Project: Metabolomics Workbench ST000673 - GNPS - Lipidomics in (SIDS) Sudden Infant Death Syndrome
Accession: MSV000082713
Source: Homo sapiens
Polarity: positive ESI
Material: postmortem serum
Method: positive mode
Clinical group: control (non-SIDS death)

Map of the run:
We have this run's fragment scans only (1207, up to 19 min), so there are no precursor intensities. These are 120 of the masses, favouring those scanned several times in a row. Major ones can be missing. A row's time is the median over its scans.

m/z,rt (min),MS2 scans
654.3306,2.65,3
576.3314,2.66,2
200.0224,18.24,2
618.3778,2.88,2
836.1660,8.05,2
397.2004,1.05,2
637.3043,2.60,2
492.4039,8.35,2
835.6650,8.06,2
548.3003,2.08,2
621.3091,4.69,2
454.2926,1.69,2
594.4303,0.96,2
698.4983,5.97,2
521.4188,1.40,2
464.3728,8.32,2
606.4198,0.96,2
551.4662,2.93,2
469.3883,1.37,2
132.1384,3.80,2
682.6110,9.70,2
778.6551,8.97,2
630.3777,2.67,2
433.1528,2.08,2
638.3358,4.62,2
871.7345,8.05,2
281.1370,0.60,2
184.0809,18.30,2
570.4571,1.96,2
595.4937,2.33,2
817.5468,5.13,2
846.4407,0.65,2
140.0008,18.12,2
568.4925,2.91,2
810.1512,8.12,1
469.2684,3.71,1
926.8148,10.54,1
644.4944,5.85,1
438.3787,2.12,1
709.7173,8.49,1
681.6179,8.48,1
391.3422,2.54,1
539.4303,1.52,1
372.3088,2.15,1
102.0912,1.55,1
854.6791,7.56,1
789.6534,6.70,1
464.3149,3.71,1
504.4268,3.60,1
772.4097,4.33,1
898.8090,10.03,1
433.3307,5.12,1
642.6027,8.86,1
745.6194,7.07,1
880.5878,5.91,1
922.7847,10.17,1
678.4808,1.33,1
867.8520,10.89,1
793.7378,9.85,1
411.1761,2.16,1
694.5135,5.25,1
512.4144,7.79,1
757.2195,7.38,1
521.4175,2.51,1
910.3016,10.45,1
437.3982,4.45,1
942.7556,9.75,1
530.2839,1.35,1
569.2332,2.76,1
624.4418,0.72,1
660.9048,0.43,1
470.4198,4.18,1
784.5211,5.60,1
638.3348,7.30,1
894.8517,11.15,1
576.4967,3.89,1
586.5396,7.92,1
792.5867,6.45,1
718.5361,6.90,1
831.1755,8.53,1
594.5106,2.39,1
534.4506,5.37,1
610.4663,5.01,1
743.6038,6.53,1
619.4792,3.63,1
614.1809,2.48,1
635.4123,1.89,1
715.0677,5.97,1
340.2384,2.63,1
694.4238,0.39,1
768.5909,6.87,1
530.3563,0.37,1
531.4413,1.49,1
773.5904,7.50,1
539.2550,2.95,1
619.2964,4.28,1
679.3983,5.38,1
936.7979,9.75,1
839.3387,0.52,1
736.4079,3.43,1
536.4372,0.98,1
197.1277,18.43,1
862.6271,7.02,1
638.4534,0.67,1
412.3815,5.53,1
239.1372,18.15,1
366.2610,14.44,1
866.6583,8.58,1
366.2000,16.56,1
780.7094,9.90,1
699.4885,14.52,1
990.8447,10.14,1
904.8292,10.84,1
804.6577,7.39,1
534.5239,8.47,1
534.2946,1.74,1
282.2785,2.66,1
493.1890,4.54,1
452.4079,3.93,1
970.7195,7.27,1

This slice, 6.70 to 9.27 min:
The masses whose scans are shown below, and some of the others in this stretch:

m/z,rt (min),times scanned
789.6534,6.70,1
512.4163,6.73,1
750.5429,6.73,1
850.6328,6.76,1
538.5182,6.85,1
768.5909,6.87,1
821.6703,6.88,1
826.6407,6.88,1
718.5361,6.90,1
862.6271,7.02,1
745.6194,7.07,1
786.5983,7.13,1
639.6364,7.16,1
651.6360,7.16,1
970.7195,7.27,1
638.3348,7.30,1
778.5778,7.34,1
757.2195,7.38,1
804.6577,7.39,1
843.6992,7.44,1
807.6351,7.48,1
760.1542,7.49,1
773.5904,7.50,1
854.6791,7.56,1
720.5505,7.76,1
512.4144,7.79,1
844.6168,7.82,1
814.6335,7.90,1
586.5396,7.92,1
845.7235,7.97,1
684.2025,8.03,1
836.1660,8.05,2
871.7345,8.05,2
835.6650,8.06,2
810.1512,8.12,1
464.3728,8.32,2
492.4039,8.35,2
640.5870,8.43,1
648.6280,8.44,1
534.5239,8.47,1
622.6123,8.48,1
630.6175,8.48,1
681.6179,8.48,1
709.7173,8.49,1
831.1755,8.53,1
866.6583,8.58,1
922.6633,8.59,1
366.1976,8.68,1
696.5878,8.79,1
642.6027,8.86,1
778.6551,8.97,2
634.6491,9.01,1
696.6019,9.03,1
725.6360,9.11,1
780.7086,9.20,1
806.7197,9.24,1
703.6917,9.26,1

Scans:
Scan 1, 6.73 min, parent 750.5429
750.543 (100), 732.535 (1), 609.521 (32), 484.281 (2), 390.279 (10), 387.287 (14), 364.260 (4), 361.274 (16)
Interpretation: The ion is C43H77NO7P+. Confidence 0.99. Likely class: Glycerophospholipids.
Peaks:
  361.274 = C23H37O3+
  364.260 = C18H39NO4P+
  387.287 = C25H39O3+
  484.281 = C25H43NO6P+
  750.543 = precursor

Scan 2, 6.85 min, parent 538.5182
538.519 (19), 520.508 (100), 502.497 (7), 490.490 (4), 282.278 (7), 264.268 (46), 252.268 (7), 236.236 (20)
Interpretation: ceramide; Cer 34:1;O2; C34H67NO3; [M+H]+.
Peaks:
  236.236 = C16H30N+
  252.268 = C17H34N+
  264.268 = C18H34N+
  282.278 = C18H36NO+
  502.497 = C34H64NO+ (2 H2O lost)
  520.508 = C34H66NO2+ (H2O lost)
  538.519 = precursor

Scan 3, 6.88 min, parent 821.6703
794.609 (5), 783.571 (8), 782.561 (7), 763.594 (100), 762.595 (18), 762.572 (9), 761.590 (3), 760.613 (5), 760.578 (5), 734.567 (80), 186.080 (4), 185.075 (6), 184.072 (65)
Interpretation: The ion is C45H94N2O8P+. Confidence 0.97.
Peaks:
  184.072 = C5H15NO4P+
  734.567 = C40H81NO8P+ (C5H13N lost)
  763.594 = C41H84N2O8P+ (C4H10 lost)

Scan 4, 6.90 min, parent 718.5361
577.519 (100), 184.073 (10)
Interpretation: The ion is C39H77NO8P+. Confidence 0.98. Likely class: Glycerophospholipids.
Peaks:
  184.073 = C5H15NO4P+
  577.519 = C37H69O4+

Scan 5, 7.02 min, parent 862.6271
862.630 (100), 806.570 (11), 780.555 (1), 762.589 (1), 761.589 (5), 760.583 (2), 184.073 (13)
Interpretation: phosphatidylcholine; PC 42:6; C50H88NO8P; [M+H]+.
Peaks:
  184.073 = C5H15NO4P+
  780.555 = C44H79NO8P+ (C6H10 lost)
  806.570 = C46H81NO8P+ (C4H8 lost)
  862.630 = precursor

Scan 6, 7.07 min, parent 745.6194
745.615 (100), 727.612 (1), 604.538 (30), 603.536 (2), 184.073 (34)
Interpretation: [M+H]+ of SM 37:1;O2, C42H85N2O6P (rule-based lipid annotation).
Peaks:
  184.073 = C5H15NO4P+
  745.615 = precursor

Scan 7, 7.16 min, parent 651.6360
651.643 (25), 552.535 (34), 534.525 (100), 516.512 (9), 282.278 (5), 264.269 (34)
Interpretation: [M+NH4]+ of Cer 41:2;O2, C41H79NO3. Confidence 0.91.
Peaks:
  264.269 = C18H34N+
  282.278 = C18H36NO+
  534.525 = C35H68NO2+
  552.535 = C35H70NO3+ (C6H13N lost)
  651.643 = precursor

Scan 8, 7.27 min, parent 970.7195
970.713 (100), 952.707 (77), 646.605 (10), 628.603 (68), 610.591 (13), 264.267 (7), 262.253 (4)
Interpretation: Ion C54H100NO13+, likely [M+H]+ of C54H99NO13; structure open. Confidence 0.99. Likely class: Sphingolipids.
Peaks:
  262.253 = C18H32N+
  610.591 = C42H76NO+
  628.603 = C42H78NO2+
  952.707 = C54H98NO12+ (H2O lost)
  970.713 = precursor

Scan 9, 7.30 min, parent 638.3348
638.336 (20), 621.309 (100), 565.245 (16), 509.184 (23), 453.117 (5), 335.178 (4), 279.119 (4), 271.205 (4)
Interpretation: Best ion formula, uncertain: C33H54NO7P2+. Confidence 0.59.
Ranked candidates for C33H50O7P2 [M+NH4]+:
  CC(C)(C)c1ccc(OP2OCC3(CO2)COP(=O)(Oc2ccc(C(C)(C)C)cc2C(C)(C)C)OC3)c(C(C)(C)C)c1: 0.22
  other: 0.78
Peaks:
  509.184 = C25H35O7P2+
  565.245 = C29H43O7P2+ (C4H11N lost)
  621.309 = C33H51O7P2+ (NH3 lost)
  638.336 = precursor

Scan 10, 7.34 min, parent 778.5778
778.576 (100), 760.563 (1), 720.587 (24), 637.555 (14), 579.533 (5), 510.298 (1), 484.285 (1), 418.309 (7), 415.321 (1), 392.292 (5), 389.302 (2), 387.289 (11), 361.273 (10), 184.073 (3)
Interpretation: The ion is C45H81NO7P+. Confidence 0.99. Likely class: Glycerophospholipids.
Peaks:
  184.073 = C5H15NO4P+
  361.273 = C23H37O3+
  387.289 = C25H39O3+
  392.292 = C20H43NO4P+
  484.285 = C25H43NO6P+
  510.298 = C27H45NO6P+
  579.533 = C37H71O4+
  637.555 = C43H73O3+
  760.563 = C45H79NO6P+ (H2O lost)
  778.576 = precursor

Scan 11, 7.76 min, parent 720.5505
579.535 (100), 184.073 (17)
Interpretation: The ion is C39H79NO8P+. Confidence 1.00. Likely class: Glycerophospholipids.
Peaks:
  184.073 = C5H15NO4P+
  579.535 = C37H71O4+

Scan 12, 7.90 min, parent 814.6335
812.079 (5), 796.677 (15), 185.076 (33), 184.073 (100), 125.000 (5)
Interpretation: phosphatidylcholine; PC 38:2; C46H88NO8P; [M+H]+.
Peaks:
  125.000 = C2H6O4P+
  184.073 = C5H15NO4P+

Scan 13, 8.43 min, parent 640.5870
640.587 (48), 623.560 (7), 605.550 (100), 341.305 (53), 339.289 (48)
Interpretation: Ion C39H78NO5+, likely [M+NH4]+ of C39H74O5; structure open. Confidence 1.00. Likely class: Glycerolipids.
Peaks:
  339.289 = C21H39O3+
  341.305 = C21H41O3+
  605.550 = C39H73O4+ (H2O + NH3 lost)
  623.560 = C39H75O5+ (NH3 lost)
  640.587 = precursor

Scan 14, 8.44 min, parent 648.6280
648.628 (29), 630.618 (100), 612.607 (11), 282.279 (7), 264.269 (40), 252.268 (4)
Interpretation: ceramide; Cer 18:1;O2/24:1; C42H81NO3; [M+H]+.
Peaks:
  252.268 = C17H34N+
  264.269 = C18H34N+
  282.279 = C18H36NO+
  612.607 = C42H78NO+ (2 H2O lost)
  630.618 = C42H80NO2+ (H2O lost)
  648.628 = precursor

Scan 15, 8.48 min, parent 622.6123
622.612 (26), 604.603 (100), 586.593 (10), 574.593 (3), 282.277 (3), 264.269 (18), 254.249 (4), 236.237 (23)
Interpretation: The ion is C40H80NO3+. Confidence 1.00. Likely class: Sphingolipids.
Peaks:
  236.237 = C16H30N+
  254.249 = C16H32NO+
  264.269 = C18H34N+
  586.593 = C40H76NO+ (2 H2O lost)
  604.603 = C40H78NO2+ (H2O lost)
  622.612 = precursor

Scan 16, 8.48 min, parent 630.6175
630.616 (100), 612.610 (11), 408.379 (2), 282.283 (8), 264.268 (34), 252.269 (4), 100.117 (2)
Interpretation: Comes out with scan 14, and together they fit one molecule, C42H81NO3, as [M+H]+ there and [M+H-H2O]+ here. The ion is then C42H80NO2+.
Peaks:
  252.269 = C17H34N+
  264.268 = C18H34N+
  612.610 = C42H78NO+ (H2O lost)
  630.616 = precursor

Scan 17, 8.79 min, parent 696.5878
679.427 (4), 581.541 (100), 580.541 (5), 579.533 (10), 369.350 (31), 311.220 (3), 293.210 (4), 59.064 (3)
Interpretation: The ion is C45H78NO4+. Confidence 0.96. Likely class: Steroids and steroid derivatives.
Peaks:
  293.210 = C18H29O3+
  369.350 = C27H45+
  579.533 = C37H71O4+

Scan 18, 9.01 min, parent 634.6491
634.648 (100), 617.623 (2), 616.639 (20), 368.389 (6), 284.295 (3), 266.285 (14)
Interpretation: The ion is C42H84NO2+. Confidence 1.00.
Peaks:
  266.285 = C18H36N+
  284.295 = C18H38NO+
  368.389 = C24H50NO+
  616.639 = C42H82NO+ (H2O lost)
  617.623 = C42H81O2+ (NH3 lost)
  634.648 = precursor

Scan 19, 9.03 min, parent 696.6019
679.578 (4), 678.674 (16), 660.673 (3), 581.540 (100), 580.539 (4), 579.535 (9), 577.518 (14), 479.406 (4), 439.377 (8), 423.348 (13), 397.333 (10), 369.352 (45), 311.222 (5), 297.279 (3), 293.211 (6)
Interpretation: Candidate ion formulas, none certain: C44H78N3O3+, score 0.12.

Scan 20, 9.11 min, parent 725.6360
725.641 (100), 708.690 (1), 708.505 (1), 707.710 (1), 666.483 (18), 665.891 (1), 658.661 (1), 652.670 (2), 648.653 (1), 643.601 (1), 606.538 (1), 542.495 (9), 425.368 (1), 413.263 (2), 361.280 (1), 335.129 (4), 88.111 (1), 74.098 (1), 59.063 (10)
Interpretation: Best ion formula, uncertain: C43H85N2O6+. This ion alone may not settle the call.

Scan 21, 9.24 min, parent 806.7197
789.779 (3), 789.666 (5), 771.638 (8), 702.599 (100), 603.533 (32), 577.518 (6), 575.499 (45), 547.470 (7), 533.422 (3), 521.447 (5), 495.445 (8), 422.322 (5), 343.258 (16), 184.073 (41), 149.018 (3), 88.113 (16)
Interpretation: Formula only (level 4): ion C50H96NO6+; adduct uncertain.
Peaks:
  88.113 = C5H14N+
  547.470 = C35H63O4+
  577.518 = C37H69O4+
  603.533 = C39H71O4+

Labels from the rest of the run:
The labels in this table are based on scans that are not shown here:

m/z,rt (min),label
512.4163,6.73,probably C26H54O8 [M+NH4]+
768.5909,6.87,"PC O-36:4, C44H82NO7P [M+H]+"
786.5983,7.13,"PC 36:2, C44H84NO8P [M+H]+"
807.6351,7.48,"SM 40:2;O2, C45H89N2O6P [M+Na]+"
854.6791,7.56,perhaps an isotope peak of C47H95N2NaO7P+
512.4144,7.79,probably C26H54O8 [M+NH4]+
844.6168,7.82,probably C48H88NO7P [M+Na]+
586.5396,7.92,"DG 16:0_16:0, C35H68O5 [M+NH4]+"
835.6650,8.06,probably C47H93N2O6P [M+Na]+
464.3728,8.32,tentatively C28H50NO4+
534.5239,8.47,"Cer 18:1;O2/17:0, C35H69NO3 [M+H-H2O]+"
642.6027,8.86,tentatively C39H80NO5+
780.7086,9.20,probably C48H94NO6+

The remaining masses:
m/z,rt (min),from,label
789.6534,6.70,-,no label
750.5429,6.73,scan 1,C43H77NO7P+
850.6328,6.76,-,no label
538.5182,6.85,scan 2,"Cer 34:1;O2, C34H67NO3 [M+H]+"
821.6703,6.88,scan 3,C45H94N2O8P+
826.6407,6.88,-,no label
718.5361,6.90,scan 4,C39H77NO8P+
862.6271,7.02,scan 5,"PC 42:6, C50H88NO8P [M+H]+"
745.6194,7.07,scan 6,"SM 37:1;O2, C42H85N2O6P [M+H]+"
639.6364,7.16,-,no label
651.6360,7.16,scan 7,"Cer 41:2;O2, C41H79NO3 [M+NH4]+"
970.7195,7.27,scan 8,probably C54H99NO13 [M+H]+
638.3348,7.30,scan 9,tentatively C33H54NO7P2+
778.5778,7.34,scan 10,C45H81NO7P+
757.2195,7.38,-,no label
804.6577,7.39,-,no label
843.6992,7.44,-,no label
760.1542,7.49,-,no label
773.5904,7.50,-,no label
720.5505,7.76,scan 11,C39H79NO8P+
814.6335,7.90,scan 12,"PC 38:2, C46H88NO8P [M+H]+"
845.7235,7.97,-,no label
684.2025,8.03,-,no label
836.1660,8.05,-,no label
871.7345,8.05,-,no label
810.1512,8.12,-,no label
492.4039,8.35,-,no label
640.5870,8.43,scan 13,probably C39H74O5 [M+NH4]+
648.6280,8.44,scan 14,"Cer 18:1;O2/24:1, C42H81NO3 [M+H]+"
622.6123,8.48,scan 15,C40H80NO3+
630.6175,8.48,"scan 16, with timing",probably [M+H-H2O]+ of the molecule that gives 648.6280 (Cer 18:1;O2/24:1)
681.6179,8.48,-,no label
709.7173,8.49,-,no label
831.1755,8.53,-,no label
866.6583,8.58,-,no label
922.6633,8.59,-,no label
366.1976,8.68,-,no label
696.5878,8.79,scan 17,C45H78NO4+
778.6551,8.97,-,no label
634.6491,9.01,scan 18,C42H84NO2+
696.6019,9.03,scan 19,no label
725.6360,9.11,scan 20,tentatively C43H85N2O6+
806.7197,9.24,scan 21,C50H96NO6+
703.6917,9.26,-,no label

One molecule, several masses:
- At 8.44 min, 2 masses probably come from one molecule, Cer 18:1;O2/24:1 (C42H81NO3): 648.6280 [M+H]+ and 630.6175 [M+H-H2O]+.